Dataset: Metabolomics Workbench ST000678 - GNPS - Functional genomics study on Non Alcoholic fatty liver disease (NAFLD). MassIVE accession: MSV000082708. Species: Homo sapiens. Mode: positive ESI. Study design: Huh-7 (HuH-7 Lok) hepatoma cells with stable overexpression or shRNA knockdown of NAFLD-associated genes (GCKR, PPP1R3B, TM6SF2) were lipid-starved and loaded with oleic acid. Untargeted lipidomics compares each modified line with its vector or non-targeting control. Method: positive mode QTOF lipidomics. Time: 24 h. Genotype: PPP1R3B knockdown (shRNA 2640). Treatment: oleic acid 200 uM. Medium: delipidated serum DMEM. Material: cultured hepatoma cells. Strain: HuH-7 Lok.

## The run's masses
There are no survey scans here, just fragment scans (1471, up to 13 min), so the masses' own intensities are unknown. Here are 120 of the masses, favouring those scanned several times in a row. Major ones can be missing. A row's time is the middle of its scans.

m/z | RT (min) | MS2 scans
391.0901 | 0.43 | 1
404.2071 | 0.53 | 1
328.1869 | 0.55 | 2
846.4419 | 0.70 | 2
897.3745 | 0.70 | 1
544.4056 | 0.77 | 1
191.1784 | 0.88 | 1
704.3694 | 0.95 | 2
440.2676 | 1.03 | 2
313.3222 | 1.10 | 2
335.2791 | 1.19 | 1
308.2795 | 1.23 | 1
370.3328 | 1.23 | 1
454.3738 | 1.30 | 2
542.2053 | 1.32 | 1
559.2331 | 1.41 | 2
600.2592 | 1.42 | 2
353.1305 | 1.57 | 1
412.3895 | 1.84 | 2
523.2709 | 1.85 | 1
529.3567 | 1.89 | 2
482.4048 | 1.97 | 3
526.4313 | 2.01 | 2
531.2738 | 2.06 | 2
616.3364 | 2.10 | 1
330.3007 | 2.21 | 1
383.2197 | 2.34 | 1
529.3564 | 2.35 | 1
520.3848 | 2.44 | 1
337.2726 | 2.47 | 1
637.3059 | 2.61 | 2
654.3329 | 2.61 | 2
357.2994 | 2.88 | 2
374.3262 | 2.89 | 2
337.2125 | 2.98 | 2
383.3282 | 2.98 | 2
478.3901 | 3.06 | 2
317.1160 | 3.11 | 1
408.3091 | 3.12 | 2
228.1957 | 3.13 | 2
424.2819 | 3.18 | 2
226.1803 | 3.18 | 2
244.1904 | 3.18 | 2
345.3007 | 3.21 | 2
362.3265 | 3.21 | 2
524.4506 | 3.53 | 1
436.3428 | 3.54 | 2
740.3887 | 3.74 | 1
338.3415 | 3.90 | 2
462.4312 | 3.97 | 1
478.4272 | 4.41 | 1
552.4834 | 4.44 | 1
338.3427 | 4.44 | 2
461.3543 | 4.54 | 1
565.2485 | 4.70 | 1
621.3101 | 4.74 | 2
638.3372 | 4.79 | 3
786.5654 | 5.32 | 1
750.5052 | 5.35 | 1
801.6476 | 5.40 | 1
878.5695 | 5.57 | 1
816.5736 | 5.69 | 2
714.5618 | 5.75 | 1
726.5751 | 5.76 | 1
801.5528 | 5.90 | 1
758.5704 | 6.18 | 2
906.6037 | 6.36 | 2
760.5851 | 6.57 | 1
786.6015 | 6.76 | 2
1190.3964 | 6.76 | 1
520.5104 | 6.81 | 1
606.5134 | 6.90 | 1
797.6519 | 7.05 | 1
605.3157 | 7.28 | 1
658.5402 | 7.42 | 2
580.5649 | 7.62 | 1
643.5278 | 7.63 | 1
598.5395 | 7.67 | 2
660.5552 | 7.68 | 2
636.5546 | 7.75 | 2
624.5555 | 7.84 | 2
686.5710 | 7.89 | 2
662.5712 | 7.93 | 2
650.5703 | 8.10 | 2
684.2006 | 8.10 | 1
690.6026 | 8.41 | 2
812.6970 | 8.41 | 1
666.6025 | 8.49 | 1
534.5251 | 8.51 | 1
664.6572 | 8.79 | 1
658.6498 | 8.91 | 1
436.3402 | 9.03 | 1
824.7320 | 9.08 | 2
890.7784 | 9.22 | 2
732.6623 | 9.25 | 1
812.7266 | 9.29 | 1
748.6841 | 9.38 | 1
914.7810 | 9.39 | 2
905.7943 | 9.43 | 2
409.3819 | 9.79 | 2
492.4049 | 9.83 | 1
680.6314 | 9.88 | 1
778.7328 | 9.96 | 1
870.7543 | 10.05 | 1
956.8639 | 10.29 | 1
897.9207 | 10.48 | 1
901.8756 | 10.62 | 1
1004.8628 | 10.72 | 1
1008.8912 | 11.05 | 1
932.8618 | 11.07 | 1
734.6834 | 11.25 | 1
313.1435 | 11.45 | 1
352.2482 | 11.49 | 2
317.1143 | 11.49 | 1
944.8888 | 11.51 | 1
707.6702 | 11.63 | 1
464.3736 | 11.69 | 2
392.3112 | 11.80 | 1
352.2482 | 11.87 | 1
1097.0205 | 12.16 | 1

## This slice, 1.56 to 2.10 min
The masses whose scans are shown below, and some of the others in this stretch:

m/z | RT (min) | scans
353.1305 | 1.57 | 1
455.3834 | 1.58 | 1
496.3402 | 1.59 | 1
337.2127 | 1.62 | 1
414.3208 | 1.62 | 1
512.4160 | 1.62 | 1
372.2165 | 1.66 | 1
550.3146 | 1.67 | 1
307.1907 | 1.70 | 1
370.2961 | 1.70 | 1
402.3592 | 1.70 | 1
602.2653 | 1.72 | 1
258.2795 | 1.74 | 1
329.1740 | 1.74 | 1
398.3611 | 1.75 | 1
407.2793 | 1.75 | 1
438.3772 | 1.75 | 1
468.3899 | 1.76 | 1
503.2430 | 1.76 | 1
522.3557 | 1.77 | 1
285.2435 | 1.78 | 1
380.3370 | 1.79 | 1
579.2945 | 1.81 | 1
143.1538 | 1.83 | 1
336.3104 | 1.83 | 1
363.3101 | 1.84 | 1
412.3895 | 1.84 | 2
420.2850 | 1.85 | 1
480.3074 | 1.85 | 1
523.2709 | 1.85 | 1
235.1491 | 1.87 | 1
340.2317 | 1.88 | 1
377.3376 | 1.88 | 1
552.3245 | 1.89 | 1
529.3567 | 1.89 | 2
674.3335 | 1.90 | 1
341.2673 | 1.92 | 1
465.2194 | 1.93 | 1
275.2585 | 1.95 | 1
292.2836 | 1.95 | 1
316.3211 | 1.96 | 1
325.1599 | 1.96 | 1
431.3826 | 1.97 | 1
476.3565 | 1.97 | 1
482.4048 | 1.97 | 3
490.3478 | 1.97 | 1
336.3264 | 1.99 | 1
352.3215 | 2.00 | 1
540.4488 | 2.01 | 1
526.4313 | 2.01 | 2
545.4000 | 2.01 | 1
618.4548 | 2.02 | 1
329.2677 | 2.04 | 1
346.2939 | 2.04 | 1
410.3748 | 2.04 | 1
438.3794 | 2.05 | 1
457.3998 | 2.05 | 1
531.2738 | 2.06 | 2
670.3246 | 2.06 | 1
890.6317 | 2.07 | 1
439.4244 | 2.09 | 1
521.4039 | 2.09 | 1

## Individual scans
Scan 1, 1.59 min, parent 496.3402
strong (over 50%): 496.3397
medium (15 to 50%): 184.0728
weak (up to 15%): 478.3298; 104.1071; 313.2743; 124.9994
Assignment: LPC 16:0, C24H50NO7P, [M+H]+; lysophosphatidylcholine by its class-specific fragments. Branching and the place of the chain on the backbone are not determined.
Annotated peaks: 496.3397 C24H51NO7P+ precursor; 478.3298 C24H49NO6P+ (loss of H2O); 313.2743 C19H37O3+ (loss of C5H14NO4P); 184.0728 C5H15NO4P+; 124.9994 C2H6O4P+; 104.1071 C5H14NO+

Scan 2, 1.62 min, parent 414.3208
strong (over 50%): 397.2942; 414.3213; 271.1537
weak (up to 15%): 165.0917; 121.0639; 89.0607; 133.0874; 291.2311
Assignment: Composition C23H44NO5+; not identified further.
Annotated peaks: 414.3213 C23H44NO5+ precursor; 397.2942 C23H41O5+ (loss of NH3); 271.1537 C14H23O5+ (loss of C9H21N); 165.0917 C10H13O2+; 121.0639 C8H9O+

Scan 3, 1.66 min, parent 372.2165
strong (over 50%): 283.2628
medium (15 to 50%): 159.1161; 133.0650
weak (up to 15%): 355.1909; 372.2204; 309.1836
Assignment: Composition C22H30NO4+; not identified further.

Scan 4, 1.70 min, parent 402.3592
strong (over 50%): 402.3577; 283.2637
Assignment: Tentative composition C23H48NO4+.
Annotated peaks: 402.3577 C23H48NO4+ precursor; 283.2637 C18H35O2+ (loss of C5H13NO2)

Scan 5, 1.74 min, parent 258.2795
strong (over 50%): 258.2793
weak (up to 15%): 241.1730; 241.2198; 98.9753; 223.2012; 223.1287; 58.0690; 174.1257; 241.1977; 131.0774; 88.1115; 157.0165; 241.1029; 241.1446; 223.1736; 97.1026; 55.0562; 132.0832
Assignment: Tentative composition C16H36NO+. This spectrum alone may not be enough to confirm it.

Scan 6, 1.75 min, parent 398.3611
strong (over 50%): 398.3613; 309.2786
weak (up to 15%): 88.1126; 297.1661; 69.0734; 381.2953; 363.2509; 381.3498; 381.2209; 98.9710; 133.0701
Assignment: By mass alone: 88.1126 C5H14N+. Ranked ion formulas (unconfirmed): C24H48NO3+, score 0.24. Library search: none.

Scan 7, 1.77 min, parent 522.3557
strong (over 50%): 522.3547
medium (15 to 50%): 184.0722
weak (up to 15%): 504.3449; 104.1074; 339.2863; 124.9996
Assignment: LPC 18:1, C26H52NO7P, [M+H]+; lysophosphatidylcholine by its class-specific fragments.
Annotated peaks: 522.3547 C26H53NO7P+ precursor; 504.3449 C26H51NO6P+ (loss of H2O); 184.0722 C5H15NO4P+; 124.9996 C2H6O4P+; 104.1074 C5H14NO+

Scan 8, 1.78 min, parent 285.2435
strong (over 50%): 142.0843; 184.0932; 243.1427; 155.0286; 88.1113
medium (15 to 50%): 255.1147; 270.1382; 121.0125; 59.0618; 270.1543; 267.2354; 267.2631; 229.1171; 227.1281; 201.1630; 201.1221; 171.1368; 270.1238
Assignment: Tentative composition C17H33O3+. This scan alone may not settle the call.

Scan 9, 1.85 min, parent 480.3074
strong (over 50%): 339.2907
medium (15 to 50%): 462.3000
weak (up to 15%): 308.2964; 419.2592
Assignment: Lipid: LPE 18:1 (C23H46NO7P, [M+H]+).
Annotated peaks: 462.3000 C23H45NO6P+ (loss of H2O); 339.2907 C21H39O3+ (loss of C2H8NO4P); 308.2964 C20H38NO+ (loss of C3H9O6P)

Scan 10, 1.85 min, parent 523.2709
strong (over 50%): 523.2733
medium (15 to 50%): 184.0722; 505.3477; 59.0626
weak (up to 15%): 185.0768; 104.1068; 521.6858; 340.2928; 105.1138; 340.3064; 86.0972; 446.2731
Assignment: By mass alone: 105.1138 C3H13N4+, 104.1068 C5H14NO+. Possible markers: 104.1068 (choline). No formula scored well. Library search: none.

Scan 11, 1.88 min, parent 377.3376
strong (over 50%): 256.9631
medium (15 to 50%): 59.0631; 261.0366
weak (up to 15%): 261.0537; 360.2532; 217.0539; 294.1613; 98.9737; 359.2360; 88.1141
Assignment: Composition C20H45N2O4+; not identified further. Another ion of the same compound would help confirm this.

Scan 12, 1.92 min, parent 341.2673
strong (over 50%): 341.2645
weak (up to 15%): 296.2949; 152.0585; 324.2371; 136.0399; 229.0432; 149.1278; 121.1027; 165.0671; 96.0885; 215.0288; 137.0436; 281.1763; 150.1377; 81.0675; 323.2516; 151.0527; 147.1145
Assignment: Tentative composition C18H38NaO4+. Another ion of the same compound would help confirm this.

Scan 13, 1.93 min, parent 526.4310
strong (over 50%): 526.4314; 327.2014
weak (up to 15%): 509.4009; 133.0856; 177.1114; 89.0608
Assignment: Likely formula C27H56O8 ([M+NH4]+, ion C27H60NO8+). Class: Organooxygen compounds.
Annotated peaks: 526.4314 C27H60NO8+ precursor; 509.4009 C27H57O8+ (loss of NH3); 327.2014 C14H31O8+ (loss of C13H29N)

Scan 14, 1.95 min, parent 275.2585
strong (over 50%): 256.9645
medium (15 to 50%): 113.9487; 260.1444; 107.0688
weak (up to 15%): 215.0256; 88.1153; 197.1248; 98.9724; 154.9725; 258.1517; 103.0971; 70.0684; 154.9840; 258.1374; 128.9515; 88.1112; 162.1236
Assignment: Tentative composition C16H35O3+. This scan alone may not settle the call.

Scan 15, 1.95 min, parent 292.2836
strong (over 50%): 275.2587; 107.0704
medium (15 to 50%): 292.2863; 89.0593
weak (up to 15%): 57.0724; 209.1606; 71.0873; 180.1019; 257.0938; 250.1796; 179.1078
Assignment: By mass alone: 107.0704 C4H11O3+, 89.0593 C4H9O2+. Possible markers: 89.0593 (polyethylene glycol unit). No formula scored well. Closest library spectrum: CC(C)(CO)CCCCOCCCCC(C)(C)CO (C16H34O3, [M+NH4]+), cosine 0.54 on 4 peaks; too weak to name it.

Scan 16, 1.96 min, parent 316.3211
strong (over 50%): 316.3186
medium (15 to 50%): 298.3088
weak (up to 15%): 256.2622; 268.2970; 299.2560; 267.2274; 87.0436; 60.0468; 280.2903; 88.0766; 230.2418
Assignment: Tentative composition C19H42NO2+. This scan alone may not settle the call.
Annotated peaks: 316.3186 C19H42NO2+ precursor; 298.3088 C19H40NO+ (loss of H2O); 256.2622 C16H34NO+ (loss of C3H8O); 88.0766 C4H10NO+; 87.0436 C4H7O2+

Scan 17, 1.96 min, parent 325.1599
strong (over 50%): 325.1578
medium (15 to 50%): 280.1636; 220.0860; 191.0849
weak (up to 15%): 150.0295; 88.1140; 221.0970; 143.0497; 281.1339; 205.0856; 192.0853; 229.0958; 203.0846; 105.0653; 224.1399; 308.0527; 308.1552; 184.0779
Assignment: By mass alone: 105.0653 C3H9N2O2+. No formula scored well. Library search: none.

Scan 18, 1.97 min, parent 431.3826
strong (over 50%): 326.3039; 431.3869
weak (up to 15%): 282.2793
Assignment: Ranked ion formulas (unconfirmed): C24H51N2O4+, score 0.49. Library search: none.

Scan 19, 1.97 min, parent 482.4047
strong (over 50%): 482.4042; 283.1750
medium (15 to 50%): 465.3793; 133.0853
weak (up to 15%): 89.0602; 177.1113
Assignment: Likely formula C25H52O7 ([M+NH4]+, ion C25H56NO7+). Class: Organooxygen compounds.
Candidates for C25H52O7 [M+NH4]+, with the chance of each: CCCCCCCCCCCCCOCCOCCOCCOCCOCCOCCO 22%; CCCCCCCCCCCC(C)OCCOCCOCCOCCOCCOCCO (in silico) 10%; not listed 68%
Annotated peaks: 482.4042 C25H56NO7+ precursor; 465.3793 C25H53O7+ (loss of NH3); 283.1750 C12H27O7+ (loss of C13H29N)

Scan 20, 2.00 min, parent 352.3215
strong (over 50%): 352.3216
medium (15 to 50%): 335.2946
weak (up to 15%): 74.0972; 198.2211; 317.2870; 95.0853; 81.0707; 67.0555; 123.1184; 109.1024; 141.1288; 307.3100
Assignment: Composition C22H42NO2+; not identified further.
Annotated peaks: 352.3216 C22H42NO2+ precursor; 335.2946 C22H39O2+ (loss of NH3); 198.2211 C13H28N+ (loss of C9H14O2); 95.0853 C7H11+; 81.0707 C6H9+; 74.0972 C4H12N+

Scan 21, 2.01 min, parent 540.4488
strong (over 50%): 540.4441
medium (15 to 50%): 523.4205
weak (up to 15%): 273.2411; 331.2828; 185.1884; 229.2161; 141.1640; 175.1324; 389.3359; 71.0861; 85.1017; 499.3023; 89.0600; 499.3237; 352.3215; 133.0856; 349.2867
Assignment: Likely formula C28H58O8 ([M+NH4]+, ion C28H62NO8+). Class: Organooxygen compounds.
Candidates for C28H58O8 [M+NH4]+, with the chance of each: CCCCCCCCCCOCCOCCOCCOCC(C)OCC(C)OCC(C)OCC(C)O (in silico) 11%; not listed 89%
Annotated peaks: 540.4441 C28H62NO8+ precursor; 523.4205 C28H59O8+ (loss of NH3); 273.2411 C16H33O3+; 229.2161 C14H29O2+; 175.1324 C9H19O3+; 141.1640 C10H21+; 85.1017 C6H13+; 71.0861 C5H11+

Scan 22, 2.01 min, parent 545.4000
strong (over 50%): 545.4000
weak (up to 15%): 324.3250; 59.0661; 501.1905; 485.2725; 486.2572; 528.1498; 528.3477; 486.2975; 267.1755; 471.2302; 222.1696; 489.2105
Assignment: Comes out with scan 21, and the two masses fit one molecule, C28H58O8, as [M+NH4]+ there and [M+Na]+ here. So this ion is probably C28H58NaO8+.

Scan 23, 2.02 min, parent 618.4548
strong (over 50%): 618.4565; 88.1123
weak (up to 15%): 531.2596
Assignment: By mass alone: 88.1123 C5H14N+. Ranked ion formulas (unconfirmed): C33H64NO9+, score 0.08. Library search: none.

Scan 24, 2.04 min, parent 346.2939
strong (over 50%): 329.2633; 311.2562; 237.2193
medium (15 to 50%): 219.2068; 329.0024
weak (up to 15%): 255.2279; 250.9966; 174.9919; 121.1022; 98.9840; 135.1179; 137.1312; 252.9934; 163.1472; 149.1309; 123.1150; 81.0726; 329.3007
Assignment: Tentative composition C19H40NO4+. Another ion of the same compound would help confirm this.

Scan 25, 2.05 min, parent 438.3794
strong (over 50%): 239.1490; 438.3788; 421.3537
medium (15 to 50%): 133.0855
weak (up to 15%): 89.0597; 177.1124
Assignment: Likely formula C23H48O6 ([M+NH4]+, ion C23H52NO6+).
Candidates for C23H48O6 [M+NH4]+, with the chance of each: 2-[2-[2-[2-(2-tridecoxyethoxy)ethoxy]ethoxy]ethoxy]ethanol, CCCCCCCCCCCCCOCCOCCOCCOCCOCCO 20%; CCCCCCCCCCCC(C)OCCOCCOCCOCCOCCO (in silico) 8%; CC(C)CC(C)CCCC(C)CCOCCOCCOCCOCCOCCO 3%; not listed 69%
Annotated peaks: 438.3788 C23H52NO6+ precursor; 421.3537 C23H49O6+ (loss of NH3); 239.1490 C10H23O6+ (loss of C13H29N)

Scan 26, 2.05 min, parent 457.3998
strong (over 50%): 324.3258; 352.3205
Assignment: Tentative composition C26H53N2O4+.
Annotated peaks: 352.3205 C22H42NO2+ (loss of C4H11NO2); 324.3258 C21H42NO+ (loss of C5H11NO3)

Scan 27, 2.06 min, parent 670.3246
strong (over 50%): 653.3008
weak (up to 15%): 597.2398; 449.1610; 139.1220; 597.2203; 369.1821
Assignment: Mass differences fit NH3 to 653.3008. Ranked ion formulas (unconfirmed): C40H45N3NaO5+, score 0.09. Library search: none.

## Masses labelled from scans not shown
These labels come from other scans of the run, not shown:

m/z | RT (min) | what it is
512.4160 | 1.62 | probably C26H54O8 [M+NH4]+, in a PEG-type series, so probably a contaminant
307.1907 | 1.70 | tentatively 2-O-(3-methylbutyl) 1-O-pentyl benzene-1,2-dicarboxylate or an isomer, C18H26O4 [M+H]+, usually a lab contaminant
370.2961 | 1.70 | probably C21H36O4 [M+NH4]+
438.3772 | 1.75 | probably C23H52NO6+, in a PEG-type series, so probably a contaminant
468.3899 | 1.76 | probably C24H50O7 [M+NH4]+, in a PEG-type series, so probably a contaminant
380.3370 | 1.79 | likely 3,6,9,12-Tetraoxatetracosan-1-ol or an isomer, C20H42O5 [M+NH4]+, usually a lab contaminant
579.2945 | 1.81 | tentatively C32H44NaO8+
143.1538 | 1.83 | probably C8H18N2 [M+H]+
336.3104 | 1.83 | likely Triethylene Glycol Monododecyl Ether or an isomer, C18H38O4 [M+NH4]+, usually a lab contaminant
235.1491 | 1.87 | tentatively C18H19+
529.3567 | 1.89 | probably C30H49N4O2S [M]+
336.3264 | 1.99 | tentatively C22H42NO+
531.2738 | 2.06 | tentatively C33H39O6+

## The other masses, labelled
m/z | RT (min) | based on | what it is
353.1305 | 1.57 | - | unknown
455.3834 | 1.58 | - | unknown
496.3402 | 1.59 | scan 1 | LPC 16:0, C24H50NO7P [M+H]+
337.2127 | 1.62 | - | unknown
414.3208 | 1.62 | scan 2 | C23H44NO5+
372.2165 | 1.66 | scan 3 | probably C22H30NO4+
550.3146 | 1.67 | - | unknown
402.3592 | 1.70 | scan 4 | tentatively C23H48NO4+
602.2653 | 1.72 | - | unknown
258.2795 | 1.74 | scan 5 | tentatively C16H36NO+
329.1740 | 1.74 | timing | probably [M+Na]+ of the molecule that gives 307.1907 (C18H26O4), usually a lab contaminant
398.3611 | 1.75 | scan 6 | unknown
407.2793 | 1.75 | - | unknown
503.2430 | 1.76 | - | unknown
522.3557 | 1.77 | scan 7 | LPC 18:1, C26H52NO7P [M+H]+
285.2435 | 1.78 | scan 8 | tentatively C17H33O3+
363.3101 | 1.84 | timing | probably [M+H]+ of the molecule that gives 380.3370 (likely 3,6,9,12-Tetraoxatetracosan-1-ol or an isomer), usually a lab contaminant
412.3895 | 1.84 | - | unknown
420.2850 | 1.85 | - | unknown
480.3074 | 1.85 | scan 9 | LPE 18:1, C23H46NO7P [M+H]+
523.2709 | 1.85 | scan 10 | unknown
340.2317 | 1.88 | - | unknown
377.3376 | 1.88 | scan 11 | probably C20H45N2O4+
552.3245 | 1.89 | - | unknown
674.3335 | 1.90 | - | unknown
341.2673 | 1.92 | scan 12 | tentatively C18H38NaO4+
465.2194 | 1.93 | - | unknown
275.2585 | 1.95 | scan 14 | tentatively C16H35O3+
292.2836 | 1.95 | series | probably an ethoxylated polymer, one of a series with steps of C2H4O
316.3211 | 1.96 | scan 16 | tentatively C19H42NO2+
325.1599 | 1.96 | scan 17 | unknown
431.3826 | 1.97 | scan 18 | unknown
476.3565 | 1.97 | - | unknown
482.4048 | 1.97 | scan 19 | probably C25H52O7 [M+NH4]+, in a PEG-type series, so probably a contaminant
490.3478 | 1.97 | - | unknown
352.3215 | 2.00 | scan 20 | C22H42NO2+
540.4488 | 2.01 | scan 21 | probably C28H58O8 [M+NH4]+
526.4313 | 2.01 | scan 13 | probably C27H56O8 [M+NH4]+, in a PEG-type series, so probably a contaminant
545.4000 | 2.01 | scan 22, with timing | probably [M+Na]+ of the molecule that gives 540.4488 (C28H58O8)
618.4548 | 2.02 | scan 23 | unknown
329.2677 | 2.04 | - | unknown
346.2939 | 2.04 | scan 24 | tentatively C19H40NO4+
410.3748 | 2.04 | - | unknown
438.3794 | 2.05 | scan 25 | probably C23H48O6 [M+NH4]+, in a PEG-type series, so probably a contaminant
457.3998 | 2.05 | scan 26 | tentatively C26H53N2O4+
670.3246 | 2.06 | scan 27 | unknown
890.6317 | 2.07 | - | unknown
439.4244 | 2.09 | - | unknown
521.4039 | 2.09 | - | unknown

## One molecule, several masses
- At 1.70 min, 2 masses probably come from one molecule, tentatively 2-O-(3-methylbutyl) 1-O-pentyl benzene-1,2-dicarboxylate or an isomer (C18H26O4), usually a lab contaminant: 307.1907 [M+H]+ and 329.1740 [M+Na]+.
- At 1.79 min, 2 masses probably come from one molecule, likely 3,6,9,12-Tetraoxatetracosan-1-ol or an isomer (C20H42O5), usually a lab contaminant: 380.3370 [M+NH4]+ and 363.3101 [M+H]+.
- At 2.01 min, 2 masses probably come from one molecule, C28H58O8: 540.4488 [M+NH4]+ and 545.4000 [M+Na]+.